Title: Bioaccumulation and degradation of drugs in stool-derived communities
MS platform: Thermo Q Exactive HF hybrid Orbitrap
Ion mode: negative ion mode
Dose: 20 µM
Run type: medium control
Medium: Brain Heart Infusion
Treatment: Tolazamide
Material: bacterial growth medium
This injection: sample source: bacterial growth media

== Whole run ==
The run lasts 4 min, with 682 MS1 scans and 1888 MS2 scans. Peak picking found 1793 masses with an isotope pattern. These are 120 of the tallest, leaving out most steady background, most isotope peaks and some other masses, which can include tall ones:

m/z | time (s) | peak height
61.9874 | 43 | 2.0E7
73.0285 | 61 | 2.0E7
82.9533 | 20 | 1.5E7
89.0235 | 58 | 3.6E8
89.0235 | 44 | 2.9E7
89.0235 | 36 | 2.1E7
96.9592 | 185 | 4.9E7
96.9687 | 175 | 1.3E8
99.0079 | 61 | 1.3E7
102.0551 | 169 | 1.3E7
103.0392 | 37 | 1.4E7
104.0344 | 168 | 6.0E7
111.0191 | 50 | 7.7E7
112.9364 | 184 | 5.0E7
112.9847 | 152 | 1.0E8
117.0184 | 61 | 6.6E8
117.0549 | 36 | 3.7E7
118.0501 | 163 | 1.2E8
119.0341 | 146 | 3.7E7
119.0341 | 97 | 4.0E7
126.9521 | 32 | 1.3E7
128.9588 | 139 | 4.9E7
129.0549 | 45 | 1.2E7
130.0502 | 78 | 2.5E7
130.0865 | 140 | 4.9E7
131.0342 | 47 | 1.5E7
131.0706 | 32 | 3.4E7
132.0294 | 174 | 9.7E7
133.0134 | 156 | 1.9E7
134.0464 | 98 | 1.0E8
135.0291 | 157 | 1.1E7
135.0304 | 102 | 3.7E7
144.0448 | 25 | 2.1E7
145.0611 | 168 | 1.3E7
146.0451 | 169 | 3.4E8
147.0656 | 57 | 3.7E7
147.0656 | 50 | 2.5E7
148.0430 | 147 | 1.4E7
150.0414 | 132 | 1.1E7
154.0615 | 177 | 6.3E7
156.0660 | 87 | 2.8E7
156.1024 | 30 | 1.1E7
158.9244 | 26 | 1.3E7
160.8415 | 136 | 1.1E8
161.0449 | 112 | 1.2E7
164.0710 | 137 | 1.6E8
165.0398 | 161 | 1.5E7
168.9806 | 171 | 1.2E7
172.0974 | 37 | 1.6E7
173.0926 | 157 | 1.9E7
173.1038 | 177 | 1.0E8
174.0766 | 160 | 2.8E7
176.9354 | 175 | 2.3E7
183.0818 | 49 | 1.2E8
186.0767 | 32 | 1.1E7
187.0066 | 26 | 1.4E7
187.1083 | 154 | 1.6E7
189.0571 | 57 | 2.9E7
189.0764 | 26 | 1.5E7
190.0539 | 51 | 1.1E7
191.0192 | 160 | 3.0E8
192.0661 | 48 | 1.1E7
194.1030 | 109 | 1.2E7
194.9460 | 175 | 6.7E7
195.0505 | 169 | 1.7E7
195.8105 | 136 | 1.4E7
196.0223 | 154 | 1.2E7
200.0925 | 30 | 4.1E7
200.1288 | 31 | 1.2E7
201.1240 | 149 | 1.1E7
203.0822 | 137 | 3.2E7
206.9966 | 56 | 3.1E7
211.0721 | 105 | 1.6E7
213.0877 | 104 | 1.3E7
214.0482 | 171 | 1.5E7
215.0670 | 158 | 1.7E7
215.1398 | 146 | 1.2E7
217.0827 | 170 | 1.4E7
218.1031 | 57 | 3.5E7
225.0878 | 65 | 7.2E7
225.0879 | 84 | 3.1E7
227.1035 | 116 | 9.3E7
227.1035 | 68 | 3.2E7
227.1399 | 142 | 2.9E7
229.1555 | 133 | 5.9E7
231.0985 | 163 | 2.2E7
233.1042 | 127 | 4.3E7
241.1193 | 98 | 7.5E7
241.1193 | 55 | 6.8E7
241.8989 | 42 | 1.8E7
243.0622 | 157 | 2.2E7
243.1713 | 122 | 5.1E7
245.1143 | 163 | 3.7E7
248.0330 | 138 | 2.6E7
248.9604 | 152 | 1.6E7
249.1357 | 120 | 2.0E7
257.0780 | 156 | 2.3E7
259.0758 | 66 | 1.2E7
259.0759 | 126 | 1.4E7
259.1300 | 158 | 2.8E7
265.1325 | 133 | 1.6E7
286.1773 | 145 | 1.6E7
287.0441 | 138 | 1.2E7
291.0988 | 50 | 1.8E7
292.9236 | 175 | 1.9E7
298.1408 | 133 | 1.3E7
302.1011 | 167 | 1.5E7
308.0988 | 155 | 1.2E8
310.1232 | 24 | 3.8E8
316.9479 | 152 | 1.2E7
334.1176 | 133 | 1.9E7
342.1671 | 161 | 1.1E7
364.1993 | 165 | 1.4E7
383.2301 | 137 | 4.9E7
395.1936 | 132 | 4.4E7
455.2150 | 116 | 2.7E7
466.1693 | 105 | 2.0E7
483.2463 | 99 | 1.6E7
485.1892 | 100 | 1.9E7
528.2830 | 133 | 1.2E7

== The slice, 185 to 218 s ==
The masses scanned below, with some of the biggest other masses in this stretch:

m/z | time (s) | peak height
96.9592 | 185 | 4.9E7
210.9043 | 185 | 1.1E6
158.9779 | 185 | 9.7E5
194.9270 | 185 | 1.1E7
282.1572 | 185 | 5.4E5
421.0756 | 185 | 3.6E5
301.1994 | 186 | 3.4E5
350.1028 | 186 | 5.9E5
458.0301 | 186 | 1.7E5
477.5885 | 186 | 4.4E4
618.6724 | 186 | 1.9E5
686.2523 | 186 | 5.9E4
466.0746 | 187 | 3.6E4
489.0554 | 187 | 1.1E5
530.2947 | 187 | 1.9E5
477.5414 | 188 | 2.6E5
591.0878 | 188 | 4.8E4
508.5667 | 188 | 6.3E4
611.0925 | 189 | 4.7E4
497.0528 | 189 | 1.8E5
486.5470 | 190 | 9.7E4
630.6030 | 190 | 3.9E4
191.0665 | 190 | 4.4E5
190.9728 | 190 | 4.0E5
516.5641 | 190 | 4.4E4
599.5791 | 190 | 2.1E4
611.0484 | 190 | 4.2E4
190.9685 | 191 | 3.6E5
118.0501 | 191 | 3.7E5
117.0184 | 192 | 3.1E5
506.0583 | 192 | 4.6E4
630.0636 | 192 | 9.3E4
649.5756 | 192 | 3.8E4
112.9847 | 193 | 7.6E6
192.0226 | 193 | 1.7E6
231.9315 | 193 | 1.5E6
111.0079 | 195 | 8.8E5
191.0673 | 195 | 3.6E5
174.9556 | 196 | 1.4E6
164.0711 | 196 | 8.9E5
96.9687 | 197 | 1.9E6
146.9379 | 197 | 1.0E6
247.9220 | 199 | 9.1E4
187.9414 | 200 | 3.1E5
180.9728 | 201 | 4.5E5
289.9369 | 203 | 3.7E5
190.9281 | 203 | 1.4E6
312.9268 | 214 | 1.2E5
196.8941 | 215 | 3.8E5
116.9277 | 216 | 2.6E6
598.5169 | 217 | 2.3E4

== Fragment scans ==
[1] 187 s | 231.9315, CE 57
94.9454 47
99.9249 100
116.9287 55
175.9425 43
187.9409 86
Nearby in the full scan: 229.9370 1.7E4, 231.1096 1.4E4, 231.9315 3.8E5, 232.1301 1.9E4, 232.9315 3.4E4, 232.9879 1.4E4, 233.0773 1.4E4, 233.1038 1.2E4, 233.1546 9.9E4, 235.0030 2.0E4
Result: Reads as inorganic or metal-containing ion. Estimated probability 0.65.

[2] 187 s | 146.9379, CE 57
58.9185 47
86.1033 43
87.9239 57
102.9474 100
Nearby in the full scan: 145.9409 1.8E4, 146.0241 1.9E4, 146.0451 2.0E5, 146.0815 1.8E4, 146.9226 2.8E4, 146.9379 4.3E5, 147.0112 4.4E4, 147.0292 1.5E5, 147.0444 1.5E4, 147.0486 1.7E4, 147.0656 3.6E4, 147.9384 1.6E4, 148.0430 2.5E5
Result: Reads as inorganic or metal-containing ion. Estimated probability 0.65.

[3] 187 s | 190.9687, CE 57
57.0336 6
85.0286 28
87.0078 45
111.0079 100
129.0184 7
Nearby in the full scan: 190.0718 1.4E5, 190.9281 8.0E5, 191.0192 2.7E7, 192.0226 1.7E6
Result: Unknown. The spectrum may be mixed.

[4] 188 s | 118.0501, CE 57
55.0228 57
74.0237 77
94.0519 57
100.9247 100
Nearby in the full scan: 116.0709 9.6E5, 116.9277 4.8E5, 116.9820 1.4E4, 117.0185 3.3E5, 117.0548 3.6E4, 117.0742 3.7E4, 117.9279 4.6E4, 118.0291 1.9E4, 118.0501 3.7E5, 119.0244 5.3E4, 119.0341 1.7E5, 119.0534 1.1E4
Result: Tentative composition C4H8NO3-.

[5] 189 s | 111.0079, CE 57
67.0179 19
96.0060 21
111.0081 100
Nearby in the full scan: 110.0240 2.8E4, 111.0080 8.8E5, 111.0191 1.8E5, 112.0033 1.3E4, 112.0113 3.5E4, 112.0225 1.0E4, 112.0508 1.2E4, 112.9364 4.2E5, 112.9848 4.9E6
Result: Composition C5H3O3-; not identified further. This scan alone may not settle the call.

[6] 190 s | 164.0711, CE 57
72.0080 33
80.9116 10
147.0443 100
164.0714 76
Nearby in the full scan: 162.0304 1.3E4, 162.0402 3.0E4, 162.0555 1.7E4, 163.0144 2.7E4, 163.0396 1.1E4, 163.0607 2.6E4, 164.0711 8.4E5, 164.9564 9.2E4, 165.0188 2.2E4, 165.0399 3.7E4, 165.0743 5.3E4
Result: C9H10NO2-; most likely C9H11NO2 as [M-H]-. No structure assigned. Estimated probability 0.82.
Annotated peaks:
164.0714 C9H10NO2- (precursor)
147.0443 C9H7O2- (NH3 lost)
72.0080 C2H2NO2- (C7H8 lost)
Structure candidates for C9H11NO2 [M-H]-, most likely first:
Phenylalanine, NC(Cc1ccccc1)C(=O)O, p=30%
something else, p=70%

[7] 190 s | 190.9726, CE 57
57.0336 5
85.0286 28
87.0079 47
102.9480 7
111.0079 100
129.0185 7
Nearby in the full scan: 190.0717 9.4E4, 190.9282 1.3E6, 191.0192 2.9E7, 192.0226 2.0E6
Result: Unknown. The spectrum may be mixed.

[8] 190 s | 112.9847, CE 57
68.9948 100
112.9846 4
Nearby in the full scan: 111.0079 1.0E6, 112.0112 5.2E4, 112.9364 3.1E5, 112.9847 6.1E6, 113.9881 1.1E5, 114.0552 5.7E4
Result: [M-H]- of C2HF3O2; best candidate, uncertain: Trifluoroacetic acid, O=C(O)C(F)(F)F. Estimated probability 0.60.
Annotated peaks:
112.9846 C2F3O2- (precursor)
68.9948 CF3- (CO2 lost)
Structure candidates for C2HF3O2 [M-H]-, most likely first:
Trifluoroacetic acid, O=C(O)C(F)(F)F, p=60%
something else, p=40%

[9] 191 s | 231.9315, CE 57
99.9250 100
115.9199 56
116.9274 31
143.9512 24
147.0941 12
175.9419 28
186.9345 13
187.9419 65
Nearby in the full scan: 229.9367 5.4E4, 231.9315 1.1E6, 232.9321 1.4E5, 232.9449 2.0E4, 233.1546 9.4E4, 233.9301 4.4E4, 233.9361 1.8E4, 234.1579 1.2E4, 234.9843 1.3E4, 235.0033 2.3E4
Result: Reads as inorganic or metal-containing ion. Estimated probability 0.80.

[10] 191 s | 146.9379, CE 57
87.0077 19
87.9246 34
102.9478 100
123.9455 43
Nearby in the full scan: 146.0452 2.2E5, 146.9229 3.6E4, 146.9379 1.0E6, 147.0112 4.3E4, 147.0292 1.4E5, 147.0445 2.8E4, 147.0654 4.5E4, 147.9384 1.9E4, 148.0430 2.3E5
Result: Probably not a sample metabolite as such: iron adduct ion, FeC2H3O4-. Estimated probability 0.96.

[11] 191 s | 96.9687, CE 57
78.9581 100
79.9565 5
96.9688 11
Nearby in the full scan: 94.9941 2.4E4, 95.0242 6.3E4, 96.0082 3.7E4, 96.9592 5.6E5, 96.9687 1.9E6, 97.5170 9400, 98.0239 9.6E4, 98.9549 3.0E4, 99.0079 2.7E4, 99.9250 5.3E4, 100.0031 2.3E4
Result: Tentative composition CH2ClO3-. This scan alone may not settle the call. Estimated probability 0.79.
Annotated peaks:
96.9688 CH2ClO3- (precursor)
78.9581 CClO2- (H2O lost)

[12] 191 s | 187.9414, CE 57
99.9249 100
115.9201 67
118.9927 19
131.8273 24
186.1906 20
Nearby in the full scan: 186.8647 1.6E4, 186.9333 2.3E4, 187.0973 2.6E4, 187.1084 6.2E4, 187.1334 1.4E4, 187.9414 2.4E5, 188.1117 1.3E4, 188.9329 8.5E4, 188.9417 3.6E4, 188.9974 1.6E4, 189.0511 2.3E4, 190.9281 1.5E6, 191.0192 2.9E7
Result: Reads as inorganic or metal-containing ion. Estimated probability 0.65.

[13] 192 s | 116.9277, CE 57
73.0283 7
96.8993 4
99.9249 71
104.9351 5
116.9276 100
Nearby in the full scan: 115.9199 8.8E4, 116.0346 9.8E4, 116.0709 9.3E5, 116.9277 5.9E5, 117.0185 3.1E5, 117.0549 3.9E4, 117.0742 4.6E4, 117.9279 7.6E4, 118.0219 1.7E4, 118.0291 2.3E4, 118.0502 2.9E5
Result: Reads as inorganic or metal-containing ion. Estimated probability 0.65.

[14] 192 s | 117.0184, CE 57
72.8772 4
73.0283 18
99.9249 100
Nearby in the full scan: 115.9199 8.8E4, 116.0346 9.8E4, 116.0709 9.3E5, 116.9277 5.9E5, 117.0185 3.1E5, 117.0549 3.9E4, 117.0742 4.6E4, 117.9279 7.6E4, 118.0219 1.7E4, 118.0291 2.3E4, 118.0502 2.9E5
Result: Tentative composition C4H5O4-. The spectrum may be mixed.

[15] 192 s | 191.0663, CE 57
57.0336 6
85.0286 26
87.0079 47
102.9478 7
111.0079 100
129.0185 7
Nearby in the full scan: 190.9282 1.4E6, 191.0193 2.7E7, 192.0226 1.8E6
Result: Tentative composition C6H11N2O5-. Estimated probability 0.80. The spectrum may be mixed.
Annotated peaks:
129.0185 C5H5O4- (CH6N2O lost)
111.0079 C5H3O3-
87.0079 C3H3O3-
85.0286 C4H5O2-
57.0336 C3H5O-

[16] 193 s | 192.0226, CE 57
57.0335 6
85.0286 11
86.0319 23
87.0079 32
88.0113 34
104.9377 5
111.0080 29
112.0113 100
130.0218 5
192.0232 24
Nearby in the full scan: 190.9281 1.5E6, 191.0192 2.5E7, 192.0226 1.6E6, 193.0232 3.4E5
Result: Tentative composition C6H7O7-. What was isolated is the M+1 isotope of that ion.

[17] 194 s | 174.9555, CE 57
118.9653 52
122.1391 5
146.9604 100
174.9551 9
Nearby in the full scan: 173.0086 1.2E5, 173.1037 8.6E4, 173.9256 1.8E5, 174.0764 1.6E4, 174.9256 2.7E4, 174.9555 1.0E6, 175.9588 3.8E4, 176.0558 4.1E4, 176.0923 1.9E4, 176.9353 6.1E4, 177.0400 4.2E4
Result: Reads as inorganic or metal-containing ion. This scan alone may not settle the call. Estimated probability 0.78.

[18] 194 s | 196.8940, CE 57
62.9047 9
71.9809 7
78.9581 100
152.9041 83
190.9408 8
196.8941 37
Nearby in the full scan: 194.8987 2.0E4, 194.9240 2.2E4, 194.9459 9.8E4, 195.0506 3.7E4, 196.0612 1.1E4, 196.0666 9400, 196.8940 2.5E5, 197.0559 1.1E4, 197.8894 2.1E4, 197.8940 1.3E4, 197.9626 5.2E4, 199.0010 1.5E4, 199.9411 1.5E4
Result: Reads as inorganic or metal-containing ion. This scan alone may not settle the call. Estimated probability 0.78.

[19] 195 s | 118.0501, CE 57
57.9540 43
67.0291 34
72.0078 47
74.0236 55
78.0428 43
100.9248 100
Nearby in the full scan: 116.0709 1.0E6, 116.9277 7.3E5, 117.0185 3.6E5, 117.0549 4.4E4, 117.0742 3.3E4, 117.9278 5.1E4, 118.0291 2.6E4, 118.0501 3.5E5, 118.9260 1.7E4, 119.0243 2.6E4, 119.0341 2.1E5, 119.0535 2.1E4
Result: Composition C4H8NO3-; not identified further. Much of the strong signal is not assigned to this ion.

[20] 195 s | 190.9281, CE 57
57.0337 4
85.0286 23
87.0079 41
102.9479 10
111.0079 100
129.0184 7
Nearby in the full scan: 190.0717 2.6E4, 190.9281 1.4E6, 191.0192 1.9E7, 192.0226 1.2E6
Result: Reads as inorganic or metal-containing ion. This scan alone may not settle the call. Estimated probability 0.78. The spectrum may be mixed.

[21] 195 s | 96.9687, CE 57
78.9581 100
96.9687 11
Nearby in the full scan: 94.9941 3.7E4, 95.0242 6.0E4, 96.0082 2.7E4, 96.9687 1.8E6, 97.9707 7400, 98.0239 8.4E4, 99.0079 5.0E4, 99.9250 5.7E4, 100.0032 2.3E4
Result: Tentative composition CH2ClO3-. This scan alone may not settle the call. Estimated probability 0.79.
Annotated peaks:
96.9687 CH2ClO3- (precursor)
78.9581 CClO2- (H2O lost)

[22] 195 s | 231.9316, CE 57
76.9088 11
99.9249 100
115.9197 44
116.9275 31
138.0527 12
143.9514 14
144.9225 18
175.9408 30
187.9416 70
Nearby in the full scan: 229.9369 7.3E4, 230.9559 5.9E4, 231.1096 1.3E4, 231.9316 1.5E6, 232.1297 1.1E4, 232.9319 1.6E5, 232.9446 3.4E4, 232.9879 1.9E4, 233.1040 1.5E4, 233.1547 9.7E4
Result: Reads as inorganic or metal-containing ion. Estimated probability 0.80.

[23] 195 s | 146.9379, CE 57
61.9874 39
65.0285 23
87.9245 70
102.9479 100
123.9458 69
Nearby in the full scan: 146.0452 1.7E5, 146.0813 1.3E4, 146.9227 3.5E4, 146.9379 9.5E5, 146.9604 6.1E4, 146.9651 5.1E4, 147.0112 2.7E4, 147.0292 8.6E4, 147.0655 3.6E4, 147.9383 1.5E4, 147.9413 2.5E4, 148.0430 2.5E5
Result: Reads as inorganic or metal-containing ion. Estimated probability 0.80.

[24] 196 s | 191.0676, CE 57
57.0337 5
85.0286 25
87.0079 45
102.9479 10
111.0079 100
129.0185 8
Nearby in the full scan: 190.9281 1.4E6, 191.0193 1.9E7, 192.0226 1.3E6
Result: Tentative composition C6H11N2O5-. Estimated probability 0.80. The spectrum may be mixed.
Annotated peaks:
129.0185 C5H5O4- (CH6N2O lost)
111.0079 C5H3O3-
87.0079 C3H3O3-
85.0286 C4H5O2-
57.0337 C3H5O-

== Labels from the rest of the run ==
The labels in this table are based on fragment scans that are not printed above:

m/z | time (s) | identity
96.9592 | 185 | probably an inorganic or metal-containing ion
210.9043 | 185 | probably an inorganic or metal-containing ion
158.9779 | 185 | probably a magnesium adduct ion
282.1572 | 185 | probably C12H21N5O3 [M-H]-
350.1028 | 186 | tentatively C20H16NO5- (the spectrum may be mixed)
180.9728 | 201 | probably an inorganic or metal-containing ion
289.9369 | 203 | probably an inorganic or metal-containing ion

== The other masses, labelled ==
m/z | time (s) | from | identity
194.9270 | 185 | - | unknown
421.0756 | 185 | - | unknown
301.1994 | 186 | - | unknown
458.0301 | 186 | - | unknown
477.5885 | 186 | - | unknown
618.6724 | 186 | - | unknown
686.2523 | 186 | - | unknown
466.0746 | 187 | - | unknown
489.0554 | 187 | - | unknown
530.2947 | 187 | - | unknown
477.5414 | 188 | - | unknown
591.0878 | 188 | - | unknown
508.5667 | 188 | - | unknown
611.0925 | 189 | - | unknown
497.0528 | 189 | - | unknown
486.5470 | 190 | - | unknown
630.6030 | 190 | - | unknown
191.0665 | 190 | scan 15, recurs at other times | tentatively C6H11N2O5- (the spectrum may be mixed) (perhaps background, or a peak's tail)
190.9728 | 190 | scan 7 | unknown
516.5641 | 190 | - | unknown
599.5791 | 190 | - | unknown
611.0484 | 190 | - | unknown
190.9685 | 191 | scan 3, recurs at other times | unknown (perhaps background, or a peak's tail)
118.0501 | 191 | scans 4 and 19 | tentatively C4H8NO3-
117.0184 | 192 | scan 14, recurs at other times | tentatively C4H5O4- (the spectrum may be mixed) (perhaps background, or a peak's tail)
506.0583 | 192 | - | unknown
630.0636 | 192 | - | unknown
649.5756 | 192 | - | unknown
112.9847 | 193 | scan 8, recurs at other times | tentatively Trifluoroacetic acid, C2HF3O2 [M-H]-, usually a lab contaminant (perhaps background, or a peak's tail)
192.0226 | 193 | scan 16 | perhaps an isotope peak of C6H7O7-
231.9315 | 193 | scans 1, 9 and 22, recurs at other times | probably an inorganic or metal-containing ion (perhaps background, or a peak's tail)
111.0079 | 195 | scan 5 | probably C5H3O3-
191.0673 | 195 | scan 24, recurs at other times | tentatively C6H11N2O5- (the spectrum may be mixed) (perhaps background, or a peak's tail)
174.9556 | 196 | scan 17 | probably an inorganic or metal-containing ion
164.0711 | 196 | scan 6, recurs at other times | probably C9H11NO2 [M-H]- (perhaps background, or a peak's tail)
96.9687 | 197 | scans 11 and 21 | tentatively CH2ClO3-
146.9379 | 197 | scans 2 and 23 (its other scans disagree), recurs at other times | probably an inorganic or metal-containing ion (perhaps background, or a peak's tail)
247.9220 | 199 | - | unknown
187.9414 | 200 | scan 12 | probably an inorganic or metal-containing ion
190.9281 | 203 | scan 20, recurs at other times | probably an inorganic or metal-containing ion (perhaps background, or a peak's tail)
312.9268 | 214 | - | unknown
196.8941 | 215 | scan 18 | probably an inorganic or metal-containing ion
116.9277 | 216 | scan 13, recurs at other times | probably an inorganic or metal-containing ion (perhaps background, or a peak's tail)
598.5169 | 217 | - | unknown